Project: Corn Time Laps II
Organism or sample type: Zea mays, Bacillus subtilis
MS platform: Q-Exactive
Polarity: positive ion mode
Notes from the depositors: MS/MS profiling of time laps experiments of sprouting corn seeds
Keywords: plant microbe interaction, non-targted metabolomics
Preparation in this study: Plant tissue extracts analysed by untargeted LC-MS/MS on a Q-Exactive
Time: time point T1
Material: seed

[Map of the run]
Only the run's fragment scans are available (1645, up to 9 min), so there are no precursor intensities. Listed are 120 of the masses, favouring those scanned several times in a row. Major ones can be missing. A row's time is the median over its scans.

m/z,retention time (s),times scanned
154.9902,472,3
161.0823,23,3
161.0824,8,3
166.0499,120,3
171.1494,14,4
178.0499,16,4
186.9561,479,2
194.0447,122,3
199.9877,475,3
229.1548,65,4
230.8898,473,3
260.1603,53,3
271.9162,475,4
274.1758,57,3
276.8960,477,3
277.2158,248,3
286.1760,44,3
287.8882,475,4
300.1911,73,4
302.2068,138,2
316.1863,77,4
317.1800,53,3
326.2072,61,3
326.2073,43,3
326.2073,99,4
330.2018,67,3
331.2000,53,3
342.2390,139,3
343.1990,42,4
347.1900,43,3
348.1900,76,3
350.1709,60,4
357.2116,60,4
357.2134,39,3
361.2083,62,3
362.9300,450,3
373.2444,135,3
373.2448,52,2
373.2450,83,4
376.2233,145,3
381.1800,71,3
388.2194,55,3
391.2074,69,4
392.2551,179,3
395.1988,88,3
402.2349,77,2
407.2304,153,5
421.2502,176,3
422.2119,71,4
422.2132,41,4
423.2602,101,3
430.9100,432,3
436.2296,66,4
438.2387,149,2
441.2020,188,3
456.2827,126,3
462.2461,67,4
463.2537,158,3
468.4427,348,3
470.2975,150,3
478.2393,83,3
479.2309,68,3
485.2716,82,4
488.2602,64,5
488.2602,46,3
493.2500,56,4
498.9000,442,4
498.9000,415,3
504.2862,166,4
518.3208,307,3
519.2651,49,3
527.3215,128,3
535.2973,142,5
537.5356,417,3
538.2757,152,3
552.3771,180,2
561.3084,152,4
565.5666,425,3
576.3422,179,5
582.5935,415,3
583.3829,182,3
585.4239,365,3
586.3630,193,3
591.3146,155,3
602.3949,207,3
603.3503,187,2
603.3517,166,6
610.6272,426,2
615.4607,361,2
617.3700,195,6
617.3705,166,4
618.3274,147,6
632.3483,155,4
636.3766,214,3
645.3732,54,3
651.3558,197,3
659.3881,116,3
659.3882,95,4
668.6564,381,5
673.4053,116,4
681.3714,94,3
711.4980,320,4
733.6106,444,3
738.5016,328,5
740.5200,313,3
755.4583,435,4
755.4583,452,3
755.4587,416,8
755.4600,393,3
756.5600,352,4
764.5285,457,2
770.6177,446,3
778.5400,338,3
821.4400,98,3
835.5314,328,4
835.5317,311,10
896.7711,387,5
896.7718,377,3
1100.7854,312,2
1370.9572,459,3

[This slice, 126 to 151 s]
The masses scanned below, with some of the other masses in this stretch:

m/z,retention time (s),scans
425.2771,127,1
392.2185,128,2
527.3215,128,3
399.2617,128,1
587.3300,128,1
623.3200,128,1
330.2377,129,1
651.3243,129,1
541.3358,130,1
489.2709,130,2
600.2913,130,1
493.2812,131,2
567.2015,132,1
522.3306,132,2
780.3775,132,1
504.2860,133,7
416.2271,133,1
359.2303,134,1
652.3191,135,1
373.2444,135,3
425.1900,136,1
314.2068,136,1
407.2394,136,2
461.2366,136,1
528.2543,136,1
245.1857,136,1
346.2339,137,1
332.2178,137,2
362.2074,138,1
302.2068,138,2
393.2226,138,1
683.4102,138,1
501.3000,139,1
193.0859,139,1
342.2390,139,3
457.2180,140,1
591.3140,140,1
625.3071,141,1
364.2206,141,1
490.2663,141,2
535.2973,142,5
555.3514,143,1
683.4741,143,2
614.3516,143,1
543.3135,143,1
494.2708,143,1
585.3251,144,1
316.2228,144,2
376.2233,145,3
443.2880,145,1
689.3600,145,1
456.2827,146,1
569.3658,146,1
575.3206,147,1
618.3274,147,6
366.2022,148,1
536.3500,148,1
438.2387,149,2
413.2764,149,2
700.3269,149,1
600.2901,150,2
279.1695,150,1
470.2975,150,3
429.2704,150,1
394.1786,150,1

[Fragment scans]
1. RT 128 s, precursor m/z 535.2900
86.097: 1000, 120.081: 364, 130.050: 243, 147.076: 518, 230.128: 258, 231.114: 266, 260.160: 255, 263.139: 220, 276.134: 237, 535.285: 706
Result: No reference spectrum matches. Tentative formulas, best first: C30H39N4O5+ 0.22. By mass alone: 147.076 C5H11N2O3+, 130.050 C5H8NO3+, 120.081 C8H10N+, 86.097 C5H12N+.

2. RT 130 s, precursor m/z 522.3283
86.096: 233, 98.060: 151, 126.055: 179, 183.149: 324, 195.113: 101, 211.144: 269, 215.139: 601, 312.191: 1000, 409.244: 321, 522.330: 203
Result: C26H44N5O6+; most likely C26H43N5O6 as [M+H]+. No structure assigned. Confidence 1.00. Likely class: Polypeptides.
Structure candidates for C26H43N5O6 [M+H]+, most likely first: CCC(C)C(N)C(=O)N1CCCC1C(=O)N1CCCC1C(=O)N1CCCC1C(=O)NC(C(=O)O)C(C)C (in silico) (0.08); CC(C)CC(N)C(=O)N1CCCC1C(=O)N1CCCC1C(=O)N1CCCC1C(=O)NC(C(=O)O)C(C)C (in silico) (0.08); other (0.84)

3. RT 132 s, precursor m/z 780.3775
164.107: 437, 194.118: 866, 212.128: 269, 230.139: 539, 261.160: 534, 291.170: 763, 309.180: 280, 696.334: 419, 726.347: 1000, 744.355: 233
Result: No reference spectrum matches. No formula scored well. Losses from the precursor: 2 H2O to 744.355, 3 H2O to 726.347.

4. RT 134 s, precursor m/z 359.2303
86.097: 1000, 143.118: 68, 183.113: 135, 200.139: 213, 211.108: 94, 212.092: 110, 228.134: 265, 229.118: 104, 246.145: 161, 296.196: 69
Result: Tentatively Leu-Asn-Ile, CCC(C)C(NC(=O)C(CC(N)=O)NC(=O)C(N)CC(C)C)C(=O)O or a related isomer (C16H30N4O5, [M+H]+). Confidence 0.52.
Structure candidates for C16H30N4O5 [M+H]+, most likely first: Leu-Asn-Ile, CCC(C)C(NC(=O)C(CC(N)=O)NC(=O)C(N)CC(C)C)C(=O)O (0.17); Ile-Asn-Ile, CCC(C)C(N)C(=O)NC(CC(N)=O)C(=O)NC(C(=O)O)C(C)CC (0.12); Ile-Asn-Leu, CCC(C)C(N)C(=O)NC(CC(N)=O)C(=O)NC(CC(C)C)C(=O)O (0.07); Leu-Asn-Leu, CC(C)CC(N)C(=O)NC(CC(N)=O)C(=O)NC(CC(C)C)C(=O)O (0.06); other (0.58)

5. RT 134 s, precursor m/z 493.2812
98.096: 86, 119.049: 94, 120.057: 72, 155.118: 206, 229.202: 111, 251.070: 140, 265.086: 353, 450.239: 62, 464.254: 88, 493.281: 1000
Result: Peaks explained: 265.086 C17H13O3+, 251.070 C16H11O3+, 155.118 C8H15N2O+. Tentatively O=C1C2c3cc(ccc3OC2c2ccc(O)cc2)C2CC(O)=NCCCN1CCCCNCCCN2 or a related isomer (C28H36N4O4, [M+H]+). Confidence 0.52. Likely class: 2-arylbenzofuran flavonoids.
Structure candidates for C28H36N4O4 [M+H]+, most likely first: O=C1C2c3cc(ccc3OC2c2ccc(O)cc2)C2CC(O)=NCCCN1CCCCNCCCN2 (0.35); O=C1CC2NCCCNCCCCN(CCCN1)C(=O)C=Cc1ccc(O)c(c1)Oc1ccc2cc1 (0.12); O=C1CC2NCCCNCCCCN(CCCN1)C(=O)C1c3c(cccc32)OC1c1ccc(O)cc1 (0.11); O=C1CC2NCCCCNCCCN(CCCN1)C(=O)C1c3cc2ccc3OC1c1ccc(O)cc1 (0.06); other (0.36)

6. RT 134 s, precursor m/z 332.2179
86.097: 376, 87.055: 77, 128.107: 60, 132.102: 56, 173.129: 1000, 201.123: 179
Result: C15H30N3O5+; most likely C15H29N3O5 as [M+H]+. No structure assigned. Confidence 1.00.
Structure candidates for C15H29N3O5 [M+H]+, most likely first: Ser-Ile-Ile, CCC(C)C(NC(=O)C(NC(=O)C(N)CO)C(C)CC)C(=O)O (0.16); Ser-Ile-Leu, CCC(C)C(NC(=O)C(N)CO)C(=O)NC(CC(C)C)C(=O)O (0.10); Ser-Leu-Leu, CC(C)CC(NC(=O)C(CC(C)C)NC(=O)C(N)CO)C(=O)O (0.04); Ser-Leu-Ile, CCC(C)C(NC(=O)C(CC(C)C)NC(=O)C(N)CO)C(=O)O (0.04); other (0.66)

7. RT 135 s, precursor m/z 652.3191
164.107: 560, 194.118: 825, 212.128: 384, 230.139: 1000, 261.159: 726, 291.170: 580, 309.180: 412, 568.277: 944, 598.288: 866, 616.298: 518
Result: C30H46N5O11+; most likely C30H45N5O11 as [M+H]+. No structure assigned. Confidence 0.73.

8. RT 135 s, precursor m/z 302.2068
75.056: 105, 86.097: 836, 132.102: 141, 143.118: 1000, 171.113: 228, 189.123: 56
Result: C14H28N3O4+; most likely C14H27N3O4 as [M+H]+. No structure assigned. Confidence 0.99.
Structure candidates for C14H27N3O4 [M+H]+, most likely first: Gly-Ile-Ile, CCC(C)C(NC(=O)C(NC(=O)CN)C(C)CC)C(=O)O (0.17); Gly-Leu-Ile, CCC(C)C(NC(=O)C(CC(C)C)NC(=O)CN)C(=O)O (0.05); Gly-Ile-Leu, CCC(C)C(NC(=O)CN)C(=O)NC(CC(C)C)C(=O)O (0.04); other (0.74)

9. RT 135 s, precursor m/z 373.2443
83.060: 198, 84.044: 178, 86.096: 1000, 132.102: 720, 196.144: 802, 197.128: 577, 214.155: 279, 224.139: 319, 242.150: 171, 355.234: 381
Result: C17H33N4O5+; most likely C17H32N4O5 as [M+H]+. No structure assigned. Confidence 1.00.
Structure candidates for C17H32N4O5 [M+H]+, most likely first: Gln-Ile-Leu, CCC(C)C(NC(=O)C(N)CCC(N)=O)C(=O)NC(CC(C)C)C(=O)O (0.13); Gln-Leu-Leu, CC(C)CC(NC(=O)C(CC(C)C)NC(=O)C(N)CCC(N)=O)C(=O)O (0.12); Gln-Leu-Ile, CCC(C)C(NC(=O)C(CC(C)C)NC(=O)C(N)CCC(N)=O)C(=O)O (0.08); Gln-Ile-Ile, CCC(C)C(NC(=O)C(NC(=O)C(N)CCC(N)=O)C(C)CC)C(=O)O (0.06); other (0.61)

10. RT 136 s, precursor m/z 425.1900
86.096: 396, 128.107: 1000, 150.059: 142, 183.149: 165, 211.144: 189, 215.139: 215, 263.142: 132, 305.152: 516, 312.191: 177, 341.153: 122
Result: Ion formula probably C20H29N2O8+. This scan alone may not settle the call. Confidence 0.65.

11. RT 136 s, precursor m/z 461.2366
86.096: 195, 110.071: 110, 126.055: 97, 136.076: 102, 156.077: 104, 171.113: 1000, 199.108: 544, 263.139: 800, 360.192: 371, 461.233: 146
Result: C23H33N4O6+; most likely C23H32N4O6 as [M+H]+. No structure assigned. Confidence 0.99. Likely class: Polypeptides.
Structure candidates for C23H32N4O6 [M+H]+, most likely first: CC(O)C(N)C(=O)N1CCCC1C(=O)N1CCCC1C(=O)NC(Cc1ccccc1)C(=O)O (in silico) (0.16); other (0.84)

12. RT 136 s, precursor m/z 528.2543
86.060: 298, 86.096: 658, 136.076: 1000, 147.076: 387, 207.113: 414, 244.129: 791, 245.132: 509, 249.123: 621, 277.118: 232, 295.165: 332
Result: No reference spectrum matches. No formula scored well. By mass alone: 86.096 C5H12N+, 86.060 C4H8NO+.

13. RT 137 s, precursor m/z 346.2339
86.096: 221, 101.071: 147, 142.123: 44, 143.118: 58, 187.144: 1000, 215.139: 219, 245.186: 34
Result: Assigned product ions: 215.139 C10H19N2O3+, 187.144 C9H19N2O2+, 143.118 C7H15N2O+, 142.123 C8H16NO+, 101.071 C4H9N2O+, 86.096 C5H12N+. Tentatively Thr-Ile-Leu, CCC(C)C(NC(=O)C(N)C(C)O)C(=O)NC(CC(C)C)C(=O)O or a related isomer (C16H31N3O5, [M+H]+). Confidence 0.51.
Structure candidates for C16H31N3O5 [M+H]+, most likely first: Thr-Ile-Leu, CCC(C)C(NC(=O)C(N)C(C)O)C(=O)NC(CC(C)C)C(=O)O (0.09); Thr-Ile-Ile, CCC(C)C(NC(=O)C(NC(=O)C(N)C(C)O)C(C)CC)C(=O)O (0.05); Thr-Leu-Leu, CC(C)CC(NC(=O)C(CC(C)C)NC(=O)C(N)C(C)O)C(=O)O (0.05); Thr-Leu-Ile, CCC(C)C(NC(=O)C(CC(C)C)NC(=O)C(N)C(C)O)C(=O)O (0.04); other (0.77)

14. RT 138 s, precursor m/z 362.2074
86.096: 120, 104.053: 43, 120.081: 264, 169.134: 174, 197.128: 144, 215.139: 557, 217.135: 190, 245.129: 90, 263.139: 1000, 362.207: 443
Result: Fragments: 263.139 C14H19N2O3+, 215.139 C10H19N2O3+. C19H28N3O4+; most likely C19H27N3O4 as [M+H]+. No structure assigned. Confidence 0.98.
Structure candidates for C19H27N3O4 [M+H]+, most likely first: Val-Pro-Phe, CC(C)C(N)C(=O)N1CCCC1C(=O)NC(Cc1ccccc1)C(=O)O (0.49); Val-Phe-Pro, CC(C)C(N)C(=O)NC(Cc1ccccc1)C(=O)N1CCCC1C(=O)O (0.04); Phe-Pro-Val, CC(C)C(NC(=O)C1CCCN1C(=O)C(N)Cc1ccccc1)C(=O)O (0.04); other (0.43)

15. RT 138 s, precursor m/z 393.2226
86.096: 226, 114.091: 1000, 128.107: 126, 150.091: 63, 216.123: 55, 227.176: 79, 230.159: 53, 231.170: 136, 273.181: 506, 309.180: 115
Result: C17H33N2O8+; most likely C17H32N2O8 as [M+H]+. No structure assigned. Confidence 0.73.

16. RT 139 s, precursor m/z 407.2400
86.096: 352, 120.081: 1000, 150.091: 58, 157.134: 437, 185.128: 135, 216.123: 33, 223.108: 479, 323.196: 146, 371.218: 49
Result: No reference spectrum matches. Tentative formulas, best first: C18H35N2O8+ 0.26. By mass alone: 120.081 C8H10N+, 86.096 C5H12N+.

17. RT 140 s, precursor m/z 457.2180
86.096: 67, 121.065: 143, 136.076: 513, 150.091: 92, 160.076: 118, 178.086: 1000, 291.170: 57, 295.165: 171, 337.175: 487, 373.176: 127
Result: C21H33N2O9+; most likely C21H32N2O9 as [M+H]+. No structure assigned. Confidence 0.79.

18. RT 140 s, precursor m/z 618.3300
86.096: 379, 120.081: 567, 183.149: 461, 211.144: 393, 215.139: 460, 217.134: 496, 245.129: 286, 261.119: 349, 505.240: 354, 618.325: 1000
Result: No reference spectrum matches. No formula scored well. By mass alone: 120.081 C8H10N+, 86.096 C5H12N+.

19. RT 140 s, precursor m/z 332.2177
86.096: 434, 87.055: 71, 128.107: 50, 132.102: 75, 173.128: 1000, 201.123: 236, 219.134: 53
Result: C15H30N3O5+; most likely C15H29N3O5 as [M+H]+. No structure assigned. Confidence 0.99. Likely class: Carboxylic acids and derivatives.
Structure candidates for C15H29N3O5 [M+H]+, most likely first: Ser-Ile-Ile, CCC(C)C(NC(=O)C(NC(=O)C(N)CO)C(C)CC)C(=O)O (0.16); Ser-Ile-Leu, CCC(C)C(NC(=O)C(N)CO)C(=O)NC(CC(C)C)C(=O)O (0.10); Ser-Leu-Leu, CC(C)CC(NC(=O)C(CC(C)C)NC(=O)C(N)CO)C(=O)O (0.04); Ser-Leu-Ile, CCC(C)C(NC(=O)C(CC(C)C)NC(=O)C(N)CO)C(=O)O (0.04); other (0.66)

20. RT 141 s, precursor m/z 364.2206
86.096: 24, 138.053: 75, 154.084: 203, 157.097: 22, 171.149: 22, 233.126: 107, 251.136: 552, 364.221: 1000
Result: Assigned product ions: 251.136 C11H20N2NaO3+, 233.126 C11H18N2NaO2+, 154.084 C6H13NNaO2+. Tentatively diprotin A, CCC(C)C(N)C(=O)N1CCCC1C(=O)NC(C(=O)O)C(C)CC or a related isomer (C17H31N3O4, [M+Na]+). Confidence 0.58.
Structure candidates for C17H31N3O4 [M+Na]+, most likely first: diprotin A, CCC(C)C(N)C(=O)N1CCCC1C(=O)NC(C(=O)O)C(C)CC (0.19); other (0.81)

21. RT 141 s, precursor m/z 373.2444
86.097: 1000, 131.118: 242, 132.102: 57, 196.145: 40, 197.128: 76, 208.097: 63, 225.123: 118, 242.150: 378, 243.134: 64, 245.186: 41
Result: Tentatively Gln-Leu-Ile, CCC(C)C(NC(=O)C(CC(C)C)NC(=O)C(N)CCC(N)=O)C(=O)O or a related isomer (C17H32N4O5, [M+H]+). Confidence 0.51.

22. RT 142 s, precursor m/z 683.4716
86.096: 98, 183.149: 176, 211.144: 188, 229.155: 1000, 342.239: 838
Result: Appears at about the same time as scan 20, and together they fit one molecule, C17H31N3O4, as [M+Na]+ there and [2M+H]+ here. The ion is then C34H63N6O8+.

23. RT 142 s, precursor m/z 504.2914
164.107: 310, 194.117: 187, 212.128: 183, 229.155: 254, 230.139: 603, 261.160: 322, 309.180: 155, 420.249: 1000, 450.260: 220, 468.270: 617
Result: Fragment formulas: 468.270 C23H38N3O7+, 420.249 C22H34N3O5+, 230.139 C11H20NO4+. Ion formula probably C23H42N3O9+. Confidence 0.56.

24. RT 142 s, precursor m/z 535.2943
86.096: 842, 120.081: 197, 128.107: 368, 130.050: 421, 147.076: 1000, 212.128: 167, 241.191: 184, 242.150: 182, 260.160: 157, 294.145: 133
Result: Ion formula probably C23H43N4O10+. Confidence 0.58.

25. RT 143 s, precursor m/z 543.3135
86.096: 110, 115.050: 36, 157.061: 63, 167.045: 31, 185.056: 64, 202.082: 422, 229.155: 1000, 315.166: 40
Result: C24H43N6O8+; most likely C24H42N6O8 as [M+H]+. No structure assigned. Confidence 0.78.

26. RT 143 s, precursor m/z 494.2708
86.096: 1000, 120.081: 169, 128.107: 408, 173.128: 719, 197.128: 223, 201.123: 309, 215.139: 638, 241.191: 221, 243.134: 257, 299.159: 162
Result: Fragment formulas: 243.134 C11H19N2O4+, 215.139 C10H19N2O3+, 201.123 C9H17N2O3+, 173.128 C8H17N2O2+, 128.107 C7H14NO+, 86.096 C5H12N+. C21H40N3O10+; most likely C21H39N3O10 as [M+H]+. No structure assigned. Confidence 0.85.

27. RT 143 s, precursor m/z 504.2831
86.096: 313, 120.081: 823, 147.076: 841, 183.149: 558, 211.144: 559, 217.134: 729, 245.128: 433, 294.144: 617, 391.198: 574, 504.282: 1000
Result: C25H38N5O6+; most likely C25H37N5O6 as [M+H]+. No structure assigned. This scan alone may not settle the call. Confidence 0.72.

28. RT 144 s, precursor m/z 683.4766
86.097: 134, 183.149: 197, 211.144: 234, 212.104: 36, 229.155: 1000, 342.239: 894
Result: Comes out with scan 20, and the two masses fit one molecule, C17H31N3O4, as [M+Na]+ there and [2M+H]+ here. That would make the ion C34H63N6O8+.

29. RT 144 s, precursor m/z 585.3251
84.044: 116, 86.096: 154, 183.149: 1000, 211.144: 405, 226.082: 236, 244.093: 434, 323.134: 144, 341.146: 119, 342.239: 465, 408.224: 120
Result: C26H45N6O9+; most likely C26H44N6O9 as [M+H]+. No structure assigned. This scan alone may not settle the call. Confidence 0.90.

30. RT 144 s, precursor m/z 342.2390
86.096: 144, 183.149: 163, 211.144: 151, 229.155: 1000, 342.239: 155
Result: Comes out with scan 20, and the two masses fit one molecule, C17H31N3O4, as [M+Na]+ there and [M+H]+ here. Fragment formulas: 229.155 C11H21N2O3+, 183.149 C10H19N2O+. [M+H]+, C17H31N3O4, CCC(C)C(N)C(=O)N1CCCC1C(=O)NC(C(=O)O)C(C)CC, diprotin A [level 2] A positional isomer or stereoisomer could give the same spectrum.

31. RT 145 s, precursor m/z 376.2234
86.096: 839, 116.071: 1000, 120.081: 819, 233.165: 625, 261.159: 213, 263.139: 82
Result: Tentatively Leu-Phe-Pro, CC(C)CC(N)C(=O)NC(Cc1ccccc1)C(=O)N1CCCC1C(=O)O or a related isomer (C20H29N3O4, [M+H]+). Confidence 0.52.
Structure candidates for C20H29N3O4 [M+H]+, most likely first: Leu-Phe-Pro, CC(C)CC(N)C(=O)NC(Cc1ccccc1)C(=O)N1CCCC1C(=O)O (0.25); Ile-Phe-Pro, CCC(C)C(N)C(=O)NC(Cc1ccccc1)C(=O)N1CCCC1C(=O)O (0.09); Phe-Leu-Pro, CC(C)CC(NC(=O)C(N)Cc1ccccc1)C(=O)N1CCCC1C(=O)O (0.04); Phe-Ile-Pro, CCC(C)C(NC(=O)C(N)Cc1ccccc1)C(=O)N1CCCC1C(=O)O (0.04); other (0.58)

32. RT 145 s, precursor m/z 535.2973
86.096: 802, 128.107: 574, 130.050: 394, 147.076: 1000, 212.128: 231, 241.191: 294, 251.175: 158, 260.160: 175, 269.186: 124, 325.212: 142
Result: Ion formula probably C23H43N4O10+. Confidence 0.58.

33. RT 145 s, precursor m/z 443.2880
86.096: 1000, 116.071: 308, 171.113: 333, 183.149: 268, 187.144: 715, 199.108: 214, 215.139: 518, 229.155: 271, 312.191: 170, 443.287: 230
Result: C21H39N4O6+; most likely C21H38N4O6 as [M+H]+. No structure assigned. Confidence 0.96.

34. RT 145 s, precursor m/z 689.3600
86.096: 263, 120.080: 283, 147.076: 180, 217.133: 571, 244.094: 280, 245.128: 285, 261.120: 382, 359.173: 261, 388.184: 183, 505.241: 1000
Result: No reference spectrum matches. No formula scored well. By mass alone: 147.076 C5H11N2O3+, 120.080 C8H10N+, 86.096 C5H12N+.

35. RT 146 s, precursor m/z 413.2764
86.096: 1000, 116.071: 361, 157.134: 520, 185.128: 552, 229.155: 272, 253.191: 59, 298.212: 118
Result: Tentatively CCC(C)C(N)C(=O)NC(CC(C)C)C(=O)NC(C)C(=O)N1CCCC1C(=O)O or a related isomer (C20H36N4O5, [M+H]+). Confidence 0.52.

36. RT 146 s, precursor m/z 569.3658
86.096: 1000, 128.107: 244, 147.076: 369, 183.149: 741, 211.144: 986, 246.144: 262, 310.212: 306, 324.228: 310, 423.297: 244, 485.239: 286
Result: C27H49N6O7+; most likely C27H48N6O7 as [M+H]+. No structure assigned. Confidence 1.00. Likely class: Polypeptides.

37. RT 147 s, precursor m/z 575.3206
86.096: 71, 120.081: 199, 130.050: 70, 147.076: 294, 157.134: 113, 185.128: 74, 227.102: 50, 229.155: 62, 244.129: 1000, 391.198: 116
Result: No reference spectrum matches. No formula scored well. By mass alone: 130.050 C5H8NO3+, 120.081 C8H10N+, 86.096 C5H12N+.

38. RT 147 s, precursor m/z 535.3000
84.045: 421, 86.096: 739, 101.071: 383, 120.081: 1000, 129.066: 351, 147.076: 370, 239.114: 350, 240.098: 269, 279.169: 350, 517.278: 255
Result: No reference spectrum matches. No formula scored well. By mass alone: 147.076 C5H11N2O3+, 120.081 C8H10N+, 101.071 C4H9N2O+, 86.096 C5H12N+, 84.045 C4H6NO+.

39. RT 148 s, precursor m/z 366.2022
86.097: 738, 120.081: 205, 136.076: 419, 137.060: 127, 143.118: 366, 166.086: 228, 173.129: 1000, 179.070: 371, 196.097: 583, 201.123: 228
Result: C18H28N3O5+; most likely C18H27N3O5 as [M+H]+. No structure assigned. Confidence 0.99.

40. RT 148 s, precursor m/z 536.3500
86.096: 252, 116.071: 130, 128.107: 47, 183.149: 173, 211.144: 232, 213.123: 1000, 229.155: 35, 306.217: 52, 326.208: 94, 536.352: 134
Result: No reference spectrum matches. No formula scored well. By mass alone: 116.071 C5H10NO2+, 86.096 C5H12N+.

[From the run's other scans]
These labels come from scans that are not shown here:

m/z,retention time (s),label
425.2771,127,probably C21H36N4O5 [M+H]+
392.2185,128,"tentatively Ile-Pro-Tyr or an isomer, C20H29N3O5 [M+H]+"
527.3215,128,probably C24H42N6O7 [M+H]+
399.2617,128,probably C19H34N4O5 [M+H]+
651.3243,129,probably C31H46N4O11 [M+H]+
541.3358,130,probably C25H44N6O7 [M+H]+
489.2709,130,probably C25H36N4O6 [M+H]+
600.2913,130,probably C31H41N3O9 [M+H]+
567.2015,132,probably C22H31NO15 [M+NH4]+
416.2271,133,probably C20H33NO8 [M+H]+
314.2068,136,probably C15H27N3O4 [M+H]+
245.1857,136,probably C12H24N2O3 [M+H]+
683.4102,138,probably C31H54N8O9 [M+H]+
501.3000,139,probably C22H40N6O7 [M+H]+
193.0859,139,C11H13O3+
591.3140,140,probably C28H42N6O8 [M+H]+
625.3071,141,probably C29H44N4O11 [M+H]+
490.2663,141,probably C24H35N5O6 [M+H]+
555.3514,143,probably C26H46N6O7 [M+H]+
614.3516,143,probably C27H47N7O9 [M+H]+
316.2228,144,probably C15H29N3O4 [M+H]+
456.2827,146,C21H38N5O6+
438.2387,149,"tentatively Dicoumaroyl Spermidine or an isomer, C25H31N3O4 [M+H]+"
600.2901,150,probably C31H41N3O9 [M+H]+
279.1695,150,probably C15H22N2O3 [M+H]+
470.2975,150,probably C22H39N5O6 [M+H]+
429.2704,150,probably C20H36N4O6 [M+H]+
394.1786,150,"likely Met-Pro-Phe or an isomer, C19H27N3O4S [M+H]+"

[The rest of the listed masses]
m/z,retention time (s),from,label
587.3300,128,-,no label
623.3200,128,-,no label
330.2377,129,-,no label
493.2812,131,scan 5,"tentatively O=C1C2c3cc(ccc3OC2c2ccc(O)cc2)C2CC(O)=NCCCN1CCCCNCCCN2 or an isomer, C28H36N4O4 [M+H]+"
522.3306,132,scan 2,probably C26H43N5O6 [M+H]+
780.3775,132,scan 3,no label
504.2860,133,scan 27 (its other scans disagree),probably C25H37N5O6 [M+H]+
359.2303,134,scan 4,"tentatively Leu-Asn-Ile or an isomer, C16H30N4O5 [M+H]+"
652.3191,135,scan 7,probably C30H45N5O11 [M+H]+
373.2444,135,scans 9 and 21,"tentatively Gln-Leu-Ile or an isomer, C17H32N4O5 [M+H]+"
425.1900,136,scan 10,tentatively C20H29N2O8+
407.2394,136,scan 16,no label
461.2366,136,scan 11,probably C23H32N4O6 [M+H]+
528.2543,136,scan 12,no label
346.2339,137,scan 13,"tentatively Thr-Ile-Leu or an isomer, C16H31N3O5 [M+H]+"
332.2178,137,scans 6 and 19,probably C15H29N3O5 [M+H]+
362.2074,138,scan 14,probably C19H27N3O4 [M+H]+
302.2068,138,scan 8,probably C14H27N3O4 [M+H]+
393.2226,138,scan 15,probably C17H32N2O8 [M+H]+
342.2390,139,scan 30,"putatively diprotin A or an isomer, C17H31N3O4 [M+H]+"
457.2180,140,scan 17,probably C21H32N2O9 [M+H]+
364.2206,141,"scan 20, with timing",probably [M+Na]+ of the molecule that gives 342.2390 (putatively diprotin A or an isomer)
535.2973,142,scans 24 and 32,tentatively C23H43N4O10+
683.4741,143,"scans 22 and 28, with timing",probably [2M+H]+ of the molecule that gives 342.2390 (putatively diprotin A or an isomer)
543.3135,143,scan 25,probably C24H42N6O8 [M+H]+
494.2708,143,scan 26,probably C21H39N3O10 [M+H]+
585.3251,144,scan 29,probably C26H44N6O9 [M+H]+
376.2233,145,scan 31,"tentatively Leu-Phe-Pro or an isomer, C20H29N3O4 [M+H]+"
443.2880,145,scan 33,probably C21H38N4O6 [M+H]+
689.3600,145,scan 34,no label
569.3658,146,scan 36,probably C27H48N6O7 [M+H]+
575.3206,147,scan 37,no label
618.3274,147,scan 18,no label
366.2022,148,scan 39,probably C18H27N3O5 [M+H]+
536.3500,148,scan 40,no label
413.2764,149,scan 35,"tentatively CCC(C)C(N)C(=O)NC(CC(C)C)C(=O)NC(C)C(=O)N1CCCC1C(=O)O or an isomer, C20H36N4O5 [M+H]+"
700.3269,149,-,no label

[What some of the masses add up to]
- At 139 s, 3 masses probably come from one molecule, putatively diprotin A or an isomer (C17H31N3O4): 342.2390 [M+H]+, 364.2206 [M+Na]+ and 683.4741 [2M+H]+.